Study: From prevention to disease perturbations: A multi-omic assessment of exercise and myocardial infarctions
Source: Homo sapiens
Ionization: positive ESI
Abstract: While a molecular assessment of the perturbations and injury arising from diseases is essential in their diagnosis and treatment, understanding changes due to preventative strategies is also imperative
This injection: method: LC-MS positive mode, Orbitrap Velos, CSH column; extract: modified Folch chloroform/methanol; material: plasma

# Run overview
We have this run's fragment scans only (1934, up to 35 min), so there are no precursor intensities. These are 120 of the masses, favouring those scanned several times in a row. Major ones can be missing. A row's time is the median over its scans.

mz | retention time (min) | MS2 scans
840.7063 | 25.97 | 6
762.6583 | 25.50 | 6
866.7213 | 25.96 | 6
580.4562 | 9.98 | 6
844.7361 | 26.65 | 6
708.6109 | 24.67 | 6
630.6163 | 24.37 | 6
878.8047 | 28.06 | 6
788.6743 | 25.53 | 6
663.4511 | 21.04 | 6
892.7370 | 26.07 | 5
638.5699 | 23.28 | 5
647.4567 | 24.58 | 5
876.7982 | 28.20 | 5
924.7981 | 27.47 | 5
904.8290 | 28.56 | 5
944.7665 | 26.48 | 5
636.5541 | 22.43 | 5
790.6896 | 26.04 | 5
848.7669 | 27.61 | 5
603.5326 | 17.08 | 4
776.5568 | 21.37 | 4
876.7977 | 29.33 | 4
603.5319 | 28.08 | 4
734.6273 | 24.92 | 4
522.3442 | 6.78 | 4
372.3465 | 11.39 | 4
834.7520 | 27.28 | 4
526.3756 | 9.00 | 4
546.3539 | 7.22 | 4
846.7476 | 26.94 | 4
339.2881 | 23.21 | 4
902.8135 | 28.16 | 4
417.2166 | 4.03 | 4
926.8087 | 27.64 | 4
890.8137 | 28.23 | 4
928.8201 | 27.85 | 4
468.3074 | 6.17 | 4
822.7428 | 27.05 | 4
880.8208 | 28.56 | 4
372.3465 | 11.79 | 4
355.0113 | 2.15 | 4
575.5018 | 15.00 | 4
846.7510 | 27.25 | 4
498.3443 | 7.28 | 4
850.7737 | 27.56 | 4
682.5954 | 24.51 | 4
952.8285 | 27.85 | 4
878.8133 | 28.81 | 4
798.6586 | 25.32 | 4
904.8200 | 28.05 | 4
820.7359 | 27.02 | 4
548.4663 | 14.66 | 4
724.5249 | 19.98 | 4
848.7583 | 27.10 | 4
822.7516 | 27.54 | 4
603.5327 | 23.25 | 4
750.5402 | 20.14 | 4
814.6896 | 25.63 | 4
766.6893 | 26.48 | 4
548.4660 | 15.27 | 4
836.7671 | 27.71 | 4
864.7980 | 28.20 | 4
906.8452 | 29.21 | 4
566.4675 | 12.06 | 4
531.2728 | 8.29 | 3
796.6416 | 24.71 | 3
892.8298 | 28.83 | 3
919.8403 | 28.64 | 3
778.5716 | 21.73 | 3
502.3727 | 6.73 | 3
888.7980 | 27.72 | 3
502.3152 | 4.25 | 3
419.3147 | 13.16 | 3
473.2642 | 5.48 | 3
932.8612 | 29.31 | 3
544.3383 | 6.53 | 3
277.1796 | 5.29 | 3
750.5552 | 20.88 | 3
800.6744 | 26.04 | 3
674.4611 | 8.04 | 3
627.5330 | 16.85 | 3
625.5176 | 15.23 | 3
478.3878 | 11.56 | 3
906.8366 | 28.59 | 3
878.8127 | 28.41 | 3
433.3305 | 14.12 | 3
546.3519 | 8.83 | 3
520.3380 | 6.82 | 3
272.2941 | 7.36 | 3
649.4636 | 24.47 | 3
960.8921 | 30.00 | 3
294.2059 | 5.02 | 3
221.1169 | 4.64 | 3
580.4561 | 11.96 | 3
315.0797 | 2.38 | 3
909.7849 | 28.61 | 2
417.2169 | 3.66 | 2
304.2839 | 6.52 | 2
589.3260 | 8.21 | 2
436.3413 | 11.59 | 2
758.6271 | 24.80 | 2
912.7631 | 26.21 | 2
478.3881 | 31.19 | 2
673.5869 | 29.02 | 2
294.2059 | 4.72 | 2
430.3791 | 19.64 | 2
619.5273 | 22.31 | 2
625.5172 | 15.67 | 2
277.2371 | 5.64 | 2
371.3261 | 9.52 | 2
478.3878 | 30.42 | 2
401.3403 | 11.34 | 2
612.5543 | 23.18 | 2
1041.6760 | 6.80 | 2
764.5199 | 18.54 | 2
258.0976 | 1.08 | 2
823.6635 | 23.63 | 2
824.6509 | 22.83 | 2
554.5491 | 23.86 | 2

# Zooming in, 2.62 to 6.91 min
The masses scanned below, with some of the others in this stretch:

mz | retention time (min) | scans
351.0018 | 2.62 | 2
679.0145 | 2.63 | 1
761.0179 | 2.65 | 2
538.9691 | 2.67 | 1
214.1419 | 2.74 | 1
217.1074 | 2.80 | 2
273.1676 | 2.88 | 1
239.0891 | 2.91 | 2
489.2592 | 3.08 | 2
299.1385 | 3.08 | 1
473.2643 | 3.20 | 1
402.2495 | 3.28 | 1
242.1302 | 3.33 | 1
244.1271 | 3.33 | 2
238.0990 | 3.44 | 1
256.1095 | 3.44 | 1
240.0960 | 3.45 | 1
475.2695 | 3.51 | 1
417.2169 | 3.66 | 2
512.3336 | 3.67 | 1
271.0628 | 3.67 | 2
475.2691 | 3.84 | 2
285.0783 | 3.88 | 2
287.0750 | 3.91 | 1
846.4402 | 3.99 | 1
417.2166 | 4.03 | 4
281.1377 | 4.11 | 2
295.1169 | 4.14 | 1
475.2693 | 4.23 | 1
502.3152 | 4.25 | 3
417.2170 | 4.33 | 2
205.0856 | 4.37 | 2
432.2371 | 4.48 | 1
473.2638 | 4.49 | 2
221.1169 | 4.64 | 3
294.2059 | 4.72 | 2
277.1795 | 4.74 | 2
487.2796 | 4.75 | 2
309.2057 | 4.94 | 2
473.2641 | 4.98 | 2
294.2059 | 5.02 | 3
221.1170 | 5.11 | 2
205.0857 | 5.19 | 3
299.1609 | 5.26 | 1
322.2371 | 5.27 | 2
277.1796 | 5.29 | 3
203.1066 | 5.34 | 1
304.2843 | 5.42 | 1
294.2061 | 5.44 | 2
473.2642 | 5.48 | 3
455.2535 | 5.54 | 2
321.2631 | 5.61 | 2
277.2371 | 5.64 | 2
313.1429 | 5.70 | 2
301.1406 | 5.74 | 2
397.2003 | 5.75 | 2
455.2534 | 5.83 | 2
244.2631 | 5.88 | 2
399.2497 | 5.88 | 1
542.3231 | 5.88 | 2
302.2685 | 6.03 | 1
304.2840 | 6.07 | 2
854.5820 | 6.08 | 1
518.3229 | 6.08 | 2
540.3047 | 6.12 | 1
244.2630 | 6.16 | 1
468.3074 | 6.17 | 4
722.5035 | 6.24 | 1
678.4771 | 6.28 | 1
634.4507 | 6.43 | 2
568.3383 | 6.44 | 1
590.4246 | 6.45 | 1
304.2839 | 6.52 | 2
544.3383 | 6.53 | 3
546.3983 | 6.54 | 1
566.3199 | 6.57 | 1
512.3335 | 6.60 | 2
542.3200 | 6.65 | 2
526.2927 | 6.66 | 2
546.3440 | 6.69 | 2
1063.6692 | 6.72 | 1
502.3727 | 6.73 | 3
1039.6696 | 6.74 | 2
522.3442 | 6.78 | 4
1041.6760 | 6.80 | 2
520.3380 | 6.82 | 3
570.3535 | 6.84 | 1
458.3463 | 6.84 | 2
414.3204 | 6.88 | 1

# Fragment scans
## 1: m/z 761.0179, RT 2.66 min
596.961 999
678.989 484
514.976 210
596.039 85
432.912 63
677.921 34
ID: Likely salt cluster ion: C18H27O18Na10+. This scan alone may not settle the call. Confidence 0.84.

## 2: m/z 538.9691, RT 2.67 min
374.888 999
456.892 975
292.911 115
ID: Likely inorganic or metal-containing ion. This scan alone may not settle the call. Confidence 0.78.

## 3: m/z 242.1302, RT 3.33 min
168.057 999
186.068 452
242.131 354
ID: Likely threo-Dihydrobupropion, CC(NC(C)(C)C)C(O)c1cccc(Cl)c1 (C13H20ClNO, [M+H]+). Confidence 0.78. Likely class: Benzene and substituted derivatives.
Chance of each structure for C13H20ClNO [M+H]+:
  78% threo-Dihydrobupropion, CC(NC(C)(C)C)C(O)c1cccc(Cl)c1
  22% something else
Assigned peaks:
  168.057 C9H11ClN+ loss of C4H10O
  186.068 C9H13ClNO+ (piece *NC(C)C(O)c1cccc(Cl)c1)
  242.131 C13H21ClNO+ (precursor)

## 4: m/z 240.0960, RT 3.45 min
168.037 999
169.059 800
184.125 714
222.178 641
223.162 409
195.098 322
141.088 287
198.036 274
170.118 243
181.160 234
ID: Unassigned.

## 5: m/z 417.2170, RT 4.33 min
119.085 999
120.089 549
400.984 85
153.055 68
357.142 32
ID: Tentative formulas, best first: C26H29N2O3+, score 0.16. Fragments with one fitting formula: 153.055 C8H9O3+, 119.085 C9H11+.

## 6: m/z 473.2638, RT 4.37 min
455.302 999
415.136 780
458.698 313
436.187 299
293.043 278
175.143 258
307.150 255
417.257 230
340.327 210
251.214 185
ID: Best ion formula, uncertain: C26H37N2O6+. This scan alone may not settle the call. Some main peaks are unassigned, so the spectrum may be mixed.

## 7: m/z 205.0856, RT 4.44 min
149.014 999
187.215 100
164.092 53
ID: Ion formula C12H13O3+; adduct and structure open. This scan alone may not settle the call. Some main peaks are unassigned, so the spectrum may be mixed.

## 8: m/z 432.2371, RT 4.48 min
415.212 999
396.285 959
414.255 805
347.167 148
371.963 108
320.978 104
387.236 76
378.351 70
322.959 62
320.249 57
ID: Best ion formula, uncertain: C24H34NO6+. Some main peaks are unassigned, so the spectrum may be mixed.

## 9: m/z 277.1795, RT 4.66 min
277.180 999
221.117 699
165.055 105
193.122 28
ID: C17H25O3+; most likely C17H24O3 as [M+H]+. No structure assigned. Confidence 0.82.
Assigned peaks:
  165.055 C9H9O3+
  221.117 C13H17O3+ loss of C4H8
  277.180 C17H25O3+ (precursor)

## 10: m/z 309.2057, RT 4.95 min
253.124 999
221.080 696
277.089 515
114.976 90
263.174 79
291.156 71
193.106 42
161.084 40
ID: Ion formula C18H29O4+; adduct and structure open. This scan alone may not settle the call. Some main peaks are unassigned, so the spectrum may be mixed.

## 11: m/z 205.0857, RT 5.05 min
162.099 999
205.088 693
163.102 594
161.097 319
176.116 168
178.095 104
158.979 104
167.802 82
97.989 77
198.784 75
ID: Best ion formula, uncertain: C12H13O3+. This scan alone may not settle the call.

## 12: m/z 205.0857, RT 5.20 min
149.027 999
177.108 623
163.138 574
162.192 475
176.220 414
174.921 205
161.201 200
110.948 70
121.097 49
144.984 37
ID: Best ion formula, uncertain: C12H13O3+. This scan alone may not settle the call. Some main peaks are unassigned, so the spectrum may be mixed.

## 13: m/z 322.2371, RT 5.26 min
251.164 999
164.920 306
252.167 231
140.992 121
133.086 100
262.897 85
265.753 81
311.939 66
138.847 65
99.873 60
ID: Best ion formula, uncertain: C19H32NO3+. This scan alone may not settle the call. Confidence 0.83.
Assigned peaks:
  251.164 C15H23O3+ loss of C4H9N

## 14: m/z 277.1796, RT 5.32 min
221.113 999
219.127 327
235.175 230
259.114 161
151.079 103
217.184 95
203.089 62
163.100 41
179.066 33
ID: Ion formula C17H25O3+; adduct and structure open. This scan alone may not settle the call. Some main peaks are unassigned, so the spectrum may be mixed.

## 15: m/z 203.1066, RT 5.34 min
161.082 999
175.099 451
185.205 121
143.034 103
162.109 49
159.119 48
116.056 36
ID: Best ion formula, uncertain: C13H15O2+. This scan alone may not settle the call. Some main peaks are unassigned, so the spectrum may be mixed.

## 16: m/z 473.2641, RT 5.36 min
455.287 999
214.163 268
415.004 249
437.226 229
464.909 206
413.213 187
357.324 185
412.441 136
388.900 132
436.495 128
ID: Best ion formula, uncertain: C26H37N2O6+. This scan alone may not settle the call. Some main peaks are unassigned, so the spectrum may be mixed.

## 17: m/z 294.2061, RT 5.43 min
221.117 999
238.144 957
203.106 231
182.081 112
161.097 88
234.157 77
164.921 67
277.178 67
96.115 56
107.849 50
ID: Best ion formula, uncertain: C17H28NO3+. Confidence 0.78.
Assigned peaks:
  182.081 C9H12NO3+
  221.117 C13H17O3+ loss of C4H11N
  238.144 C13H20NO3+ loss of C4H8

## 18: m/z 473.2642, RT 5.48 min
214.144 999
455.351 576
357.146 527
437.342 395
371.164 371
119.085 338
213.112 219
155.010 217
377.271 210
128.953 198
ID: Best ion formula, uncertain: C26H37N2O6+. This scan alone may not settle the call.

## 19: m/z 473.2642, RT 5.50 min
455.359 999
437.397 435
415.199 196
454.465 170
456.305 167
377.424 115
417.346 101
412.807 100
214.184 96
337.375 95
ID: Best ion formula, uncertain: C26H37N2O6+. This scan alone may not settle the call. Some main peaks are unassigned, so the spectrum may be mixed.

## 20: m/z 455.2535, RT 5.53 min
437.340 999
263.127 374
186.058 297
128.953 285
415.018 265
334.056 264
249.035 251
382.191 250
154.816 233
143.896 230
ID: Best ion formula, uncertain: C26H35N2O5+. This ion alone may not settle the call.

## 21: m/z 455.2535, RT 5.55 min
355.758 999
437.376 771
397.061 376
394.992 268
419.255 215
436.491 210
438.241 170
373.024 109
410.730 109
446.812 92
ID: Best ion formula, uncertain: C26H35N2O5+. This ion alone may not settle the call. Some main peaks are unassigned, so the spectrum may be mixed.

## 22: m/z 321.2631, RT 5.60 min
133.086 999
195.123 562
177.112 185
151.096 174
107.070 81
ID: [M+H]+ of C17H36O5; best candidate, uncertain: 2-[2-[2-(2-nonoxyethoxy)ethoxy]ethoxy]ethanol, CCCCCCCCCOCCOCCOCCOCCO. Confidence 0.70. Likely class: Organooxygen compounds.
Chance of each structure for C17H36O5 [M+H]+:
  70% 2-[2-[2-(2-nonoxyethoxy)ethoxy]ethoxy]ethanol, CCCCCCCCCOCCOCCOCCOCCO
  3% 2-[2-[2-[2-(7-methyloctoxy)ethoxy]ethoxy]ethoxy]ethanol, CC(C)CCCCCCOCCOCCOCCOCCO
  27% something else
Assigned peaks:
  107.070 C4H11O3+
  151.096 C6H15O4+
  195.123 C8H19O5+

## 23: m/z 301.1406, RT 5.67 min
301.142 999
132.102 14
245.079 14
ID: Best ion formula, uncertain: C16H22NaO4+. This scan alone may not settle the call.

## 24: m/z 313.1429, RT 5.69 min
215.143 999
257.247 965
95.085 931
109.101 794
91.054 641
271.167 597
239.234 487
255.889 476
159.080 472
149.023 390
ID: Tentatively Benzyl butyl phthalate, CCCCOC(=O)c1ccccc1C(=O)OCc1ccccc1 or a related isomer (C19H20O4, [M+H]+). Confidence 0.50. Likely class: Benzene and substituted derivatives.
Assigned peaks:
  91.054 C7H7+
  95.085 C7H11+
  109.101 C8H13+
  149.023 C8H5O3+
  159.080 C11H11O+
  215.143 C15H19O+ loss of C4H2O3

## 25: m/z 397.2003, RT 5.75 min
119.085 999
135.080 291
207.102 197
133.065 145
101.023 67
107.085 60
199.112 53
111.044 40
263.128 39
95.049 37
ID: C24H29O5+; most likely C24H28O5 as [M+H]+. No structure assigned. Confidence 0.71.
Assigned peaks:
  101.023 C4H5O3+
  107.085 C8H11+
  119.085 C9H11+
  133.065 C9H9O+
  135.080 C9H11O+
  199.112 C14H15O+
  207.102 C12H15O3+

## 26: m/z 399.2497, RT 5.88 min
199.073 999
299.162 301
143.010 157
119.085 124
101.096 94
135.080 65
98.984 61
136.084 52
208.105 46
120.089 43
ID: Level 3: C18H39O7P | [M+H]+ | Tri(butoxyethyl)phosphate or isomer | C(COCCCC)OP(=O)(OCCOCCCC)OCCOCCCC. (Organic acids and derivatives > Organic phosphoric acids and derivatives).
Assigned peaks:
  98.984 H4O4P+
  101.096 C6H13O+
  143.010 C2H8O5P+
  199.073 C6H16O5P+
  299.162 C12H28O6P+

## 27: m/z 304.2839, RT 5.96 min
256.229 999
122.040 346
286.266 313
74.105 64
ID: Best ion formula, uncertain: C17H38NO3+. This scan alone may not settle the call.

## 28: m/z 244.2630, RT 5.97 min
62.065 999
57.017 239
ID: Best ion formula, uncertain: C15H34NO+. Some main peaks are unassigned, so the spectrum may be mixed.

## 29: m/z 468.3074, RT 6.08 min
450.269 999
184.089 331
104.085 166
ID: Ion formula C22H47NO7P+; adduct and structure open. This scan alone may not settle the call. Some main peaks are unassigned, so the spectrum may be mixed.

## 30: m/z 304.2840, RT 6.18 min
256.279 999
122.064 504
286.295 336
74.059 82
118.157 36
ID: Best ion formula, uncertain: C17H38NO3+. This scan alone may not settle the call. Some main peaks are unassigned, so the spectrum may be mixed.

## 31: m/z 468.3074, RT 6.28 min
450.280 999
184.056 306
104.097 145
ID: Ion formula C22H47NO7P+; adduct and structure open. This scan alone may not settle the call. Some main peaks are unassigned, so the spectrum may be mixed.

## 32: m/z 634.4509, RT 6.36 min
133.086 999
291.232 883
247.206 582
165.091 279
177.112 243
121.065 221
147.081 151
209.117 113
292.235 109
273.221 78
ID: [M+NH4]+ of C33H60O10; best candidate, uncertain: Nonoxynol-9, CCCCCCCCCc1ccc(OCCOCCOCCOCCOCCOCCOCCOCCOCCO)cc1. Confidence 0.53. Likely class: Phenol ethers.
Chance of each structure for C33H60O10 [M+NH4]+:
  53% Nonoxynol-9, CCCCCCCCCc1ccc(OCCOCCOCCOCCOCCOCCOCCOCCOCCO)cc1
  7% CCC(C)CCC(CC)c1ccc(OCCOCCOCCOCCOCCOCCOCCOCCOCCO)cc1
  6% CCC(C)CC(C)(CC)c1ccc(OCCOCCOCCOCCOCCOCCOCCOCCOCCO)cc1
  5% CCCCCCC(C)(C)c1ccc(OCCOCCOCCOCCOCCOCCOCCOCCOCCO)cc1
  29% something else
Assigned peaks:
  121.065 C8H9O+
  133.086 C6H13O3+
  147.081 C10H11O+
  165.091 C10H13O2+
  177.112 C8H17O4+
  209.117 C12H17O3+
  247.206 C17H27O+
  273.221 C19H29O+
  291.232 C19H31O2+

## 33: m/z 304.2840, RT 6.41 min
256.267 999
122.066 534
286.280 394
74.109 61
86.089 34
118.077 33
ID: Best ion formula, uncertain: C17H38NO3+. This scan alone may not settle the call. Some main peaks are unassigned, so the spectrum may be mixed.

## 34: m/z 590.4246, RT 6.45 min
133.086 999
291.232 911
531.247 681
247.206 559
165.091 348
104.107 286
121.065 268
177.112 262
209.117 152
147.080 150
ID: Ion formula C31H60NO9+; adduct and structure open. Confidence 0.98. Likely class: Phenol ethers.
Assigned peaks:
  121.065 C8H9O+
  147.080 C10H11O+
  165.091 C10H13O2+
  209.117 C12H17O3+
  247.206 C17H27O+
  291.232 C19H31O2+

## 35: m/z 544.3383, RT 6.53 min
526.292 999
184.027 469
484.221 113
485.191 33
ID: Ion formula C28H51NO7P+; adduct and structure open. This scan alone may not settle the call. Some main peaks are unassigned, so the spectrum may be mixed.

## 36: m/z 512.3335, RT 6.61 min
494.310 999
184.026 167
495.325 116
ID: Ion formula C24H51NO8P+; adduct and structure open. This scan alone may not settle the call. Some main peaks are unassigned, so the spectrum may be mixed.

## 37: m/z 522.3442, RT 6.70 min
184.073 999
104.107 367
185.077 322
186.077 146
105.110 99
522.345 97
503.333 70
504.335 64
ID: Tentatively the lipid LPC 18:2 (C26H50NO7P, [M+H]+). The selected precursor is its M+2 isotope peak. Confidence 0.65.

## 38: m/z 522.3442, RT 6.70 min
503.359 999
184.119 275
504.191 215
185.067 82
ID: Best ion formula, uncertain: C26H51NO7P+. The selected precursor is its M+2 isotope peak.

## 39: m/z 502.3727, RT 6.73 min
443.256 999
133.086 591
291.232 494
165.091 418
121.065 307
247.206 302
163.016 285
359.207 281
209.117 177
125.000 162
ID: Best ion formula, uncertain: C27H52NO7+. Confidence 0.77.
Assigned peaks:
  121.065 C8H9O+
  165.091 C10H13O2+
  209.117 C12H17O3+
  247.206 C17H27O+
  359.207 C18H31O7+

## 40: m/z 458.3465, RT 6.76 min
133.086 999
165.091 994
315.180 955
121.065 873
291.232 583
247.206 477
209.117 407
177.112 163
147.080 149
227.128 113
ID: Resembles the [M+NH4]+ spectrum of MG 18:3 (m/z 370.2952); the precursor differs by +C4H8O2. Ion C25H48NO6+, neutral C25H44O6. Treat the relationship as a lead only.
Assigned peaks:
  121.065 C8H9O+
  147.080 C10H11O+
  165.091 C10H13O2+
  209.117 C12H17O3+
  227.128 C12H19O4+
  247.206 C17H27O+
  315.180 C16H27O6+

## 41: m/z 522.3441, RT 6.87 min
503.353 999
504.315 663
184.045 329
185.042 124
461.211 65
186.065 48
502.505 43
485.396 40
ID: Best ion formula, uncertain: C26H51NO7P+. The selected precursor is its M+2 isotope peak.

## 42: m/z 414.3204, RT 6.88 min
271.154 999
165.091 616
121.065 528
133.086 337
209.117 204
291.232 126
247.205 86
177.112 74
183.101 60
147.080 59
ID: C23H44NO5+; most likely C23H40O5 as [M+NH4]+. No structure assigned. Confidence 0.97.
Assigned peaks:
  121.065 C8H9O+
  147.080 C10H11O+
  165.091 C10H13O2+
  183.101 C10H15O3+
  209.117 C12H17O3+
  271.154 C14H23O5+

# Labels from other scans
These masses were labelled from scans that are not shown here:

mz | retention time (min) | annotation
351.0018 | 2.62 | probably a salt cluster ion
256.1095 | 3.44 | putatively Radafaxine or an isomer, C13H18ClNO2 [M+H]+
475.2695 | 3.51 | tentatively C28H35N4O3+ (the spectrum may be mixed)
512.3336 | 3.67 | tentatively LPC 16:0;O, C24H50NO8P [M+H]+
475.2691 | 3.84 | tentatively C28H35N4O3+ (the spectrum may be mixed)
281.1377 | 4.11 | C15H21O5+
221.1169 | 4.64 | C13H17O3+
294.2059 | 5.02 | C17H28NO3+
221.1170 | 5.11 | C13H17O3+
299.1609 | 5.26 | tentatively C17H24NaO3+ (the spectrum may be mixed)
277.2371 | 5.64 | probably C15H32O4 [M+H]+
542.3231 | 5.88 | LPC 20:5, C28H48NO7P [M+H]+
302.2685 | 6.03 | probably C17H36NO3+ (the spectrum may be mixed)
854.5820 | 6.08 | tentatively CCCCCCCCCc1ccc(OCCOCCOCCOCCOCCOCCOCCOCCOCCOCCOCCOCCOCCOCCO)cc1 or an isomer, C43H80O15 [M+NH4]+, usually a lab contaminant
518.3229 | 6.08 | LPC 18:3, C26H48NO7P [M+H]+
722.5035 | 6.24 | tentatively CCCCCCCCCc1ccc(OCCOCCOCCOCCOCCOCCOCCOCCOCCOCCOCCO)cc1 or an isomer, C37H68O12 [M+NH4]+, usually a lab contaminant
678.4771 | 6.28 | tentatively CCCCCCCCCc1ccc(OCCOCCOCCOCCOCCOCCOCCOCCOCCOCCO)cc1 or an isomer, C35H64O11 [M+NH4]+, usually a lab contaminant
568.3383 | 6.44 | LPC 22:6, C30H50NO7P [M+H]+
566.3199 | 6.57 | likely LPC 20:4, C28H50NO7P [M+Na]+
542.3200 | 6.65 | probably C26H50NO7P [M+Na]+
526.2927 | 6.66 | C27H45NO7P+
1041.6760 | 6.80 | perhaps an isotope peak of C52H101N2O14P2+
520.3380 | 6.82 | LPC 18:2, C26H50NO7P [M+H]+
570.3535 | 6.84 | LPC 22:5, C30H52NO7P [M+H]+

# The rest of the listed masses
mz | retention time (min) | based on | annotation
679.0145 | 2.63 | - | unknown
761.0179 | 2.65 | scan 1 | probably a salt cluster ion
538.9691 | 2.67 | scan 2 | probably an inorganic or metal-containing ion
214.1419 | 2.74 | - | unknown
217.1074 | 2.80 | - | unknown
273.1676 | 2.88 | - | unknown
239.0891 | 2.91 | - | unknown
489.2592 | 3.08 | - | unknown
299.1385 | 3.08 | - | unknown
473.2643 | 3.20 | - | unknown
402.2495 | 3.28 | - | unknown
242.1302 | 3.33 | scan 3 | likely threo-Dihydrobupropion, C13H20ClNO [M+H]+
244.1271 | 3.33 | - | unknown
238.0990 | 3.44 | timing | probably [M+H-H2O]+ of the molecule that gives 256.1095 (putatively Radafaxine or an isomer)
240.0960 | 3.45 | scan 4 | unknown
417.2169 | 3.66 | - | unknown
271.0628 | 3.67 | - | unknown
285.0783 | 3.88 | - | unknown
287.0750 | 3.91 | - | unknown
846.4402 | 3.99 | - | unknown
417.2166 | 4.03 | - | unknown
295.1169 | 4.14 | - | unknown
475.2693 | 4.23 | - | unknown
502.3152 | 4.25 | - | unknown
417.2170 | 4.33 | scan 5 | unknown
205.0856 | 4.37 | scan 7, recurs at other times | probably C12H13O3+ (the spectrum may be mixed) (perhaps background, or a peak's tail)
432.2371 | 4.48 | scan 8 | tentatively C24H34NO6+ (the spectrum may be mixed)
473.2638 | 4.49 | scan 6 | tentatively C26H37N2O6+ (the spectrum may be mixed)
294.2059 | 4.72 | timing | probably [M+NH4]+ of the molecule that gives 277.1795 (C17H24O3)
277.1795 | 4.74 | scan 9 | probably C17H24O3 [M+H]+
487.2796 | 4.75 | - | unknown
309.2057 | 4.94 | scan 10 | probably C18H29O4+ (the spectrum may be mixed)
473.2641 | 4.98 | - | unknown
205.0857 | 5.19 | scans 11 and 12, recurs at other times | tentatively C12H13O3+ (perhaps background, or a peak's tail)
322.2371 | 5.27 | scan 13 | tentatively C19H32NO3+
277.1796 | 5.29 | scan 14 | probably C17H25O3+ (the spectrum may be mixed)
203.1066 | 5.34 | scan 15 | tentatively C13H15O2+ (the spectrum may be mixed)
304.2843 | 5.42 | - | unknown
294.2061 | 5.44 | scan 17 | tentatively C17H28NO3+
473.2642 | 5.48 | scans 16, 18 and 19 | tentatively C26H37N2O6+ (the spectrum may be mixed)
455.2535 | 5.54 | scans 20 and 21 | tentatively C26H35N2O5+
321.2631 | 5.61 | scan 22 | tentatively 2-[2-[2-(2-nonoxyethoxy)ethoxy]ethoxy]ethanol, C17H36O5 [M+H]+, usually a lab contaminant
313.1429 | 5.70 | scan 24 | tentatively Benzyl butyl phthalate or an isomer, C19H20O4 [M+H]+, usually a lab contaminant
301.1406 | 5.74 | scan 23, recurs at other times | tentatively C16H22NaO4+ (perhaps background, or a peak's tail)
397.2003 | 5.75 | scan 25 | probably C24H28O5 [M+H]+
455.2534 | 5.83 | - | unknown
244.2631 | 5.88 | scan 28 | tentatively C15H34NO+ (the spectrum may be mixed)
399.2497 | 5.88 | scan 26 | tentatively Tri(butoxyethyl)phosphate or an isomer, C18H39O7P [M+H]+, usually a lab contaminant
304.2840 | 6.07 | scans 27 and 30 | tentatively C17H38NO3+
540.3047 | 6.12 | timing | probably [M+Na]+ of the molecule that gives 518.3229 (LPC 18:3)
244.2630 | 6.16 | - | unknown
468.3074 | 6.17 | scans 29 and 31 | probably C22H47NO7P+ (the spectrum may be mixed)
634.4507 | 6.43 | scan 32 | tentatively Nonoxynol-9, C33H60O10 [M+NH4]+, usually a lab contaminant
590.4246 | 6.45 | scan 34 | C31H60NO9+, in a PEG-type series, so probably a contaminant
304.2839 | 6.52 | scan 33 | tentatively C17H38NO3+ (the spectrum may be mixed)
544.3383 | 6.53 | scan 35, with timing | probably [M+H]+ of the molecule that gives 566.3199 (likely LPC 20:4)
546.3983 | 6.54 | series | likely a PEG-type polymer or detergent, one of a series 44.026 Da apart in neutral mass
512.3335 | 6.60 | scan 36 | probably C24H51NO8P+ (the spectrum may be mixed)
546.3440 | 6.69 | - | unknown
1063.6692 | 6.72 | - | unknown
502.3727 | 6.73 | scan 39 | tentatively C27H52NO7+, in a PEG-type series, so probably a contaminant
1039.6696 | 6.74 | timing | probably [2M+H]+ of the molecule that gives 520.3380 (LPC 18:2)
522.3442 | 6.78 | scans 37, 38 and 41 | perhaps an isotope peak of C26H51NO7P+
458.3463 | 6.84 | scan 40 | probably C25H44O6 [M+NH4]+, in a PEG-type series, so probably a contaminant
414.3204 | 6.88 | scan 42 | probably C23H40O5 [M+NH4]+, in a PEG-type series, so probably a contaminant

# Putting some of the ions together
- At 3.44 min, 2 masses probably come from one molecule, putatively Radafaxine or an isomer (C13H18ClNO2): 256.1095 [M+H]+ and 238.0990 [M+H-H2O]+.
- At 4.74 min, 2 masses probably come from one molecule, C17H24O3: 277.1795 [M+H]+ and 294.2059 [M+NH4]+.
- At 6.08 min, 2 masses probably come from one molecule, LPC 18:3 (C26H48NO7P): 518.3229 [M+H]+ and 540.3047 [M+Na]+.
- At 6.57 min, 2 masses probably come from one molecule, likely LPC 20:4 (C28H50NO7P): 566.3199 [M+Na]+ and 544.3383 [M+H]+.
- At 6.82 min, 2 masses probably come from one molecule, LPC 18:2 (C26H50NO7P): 520.3380 [M+H]+ and 1039.6696 [2M+H]+.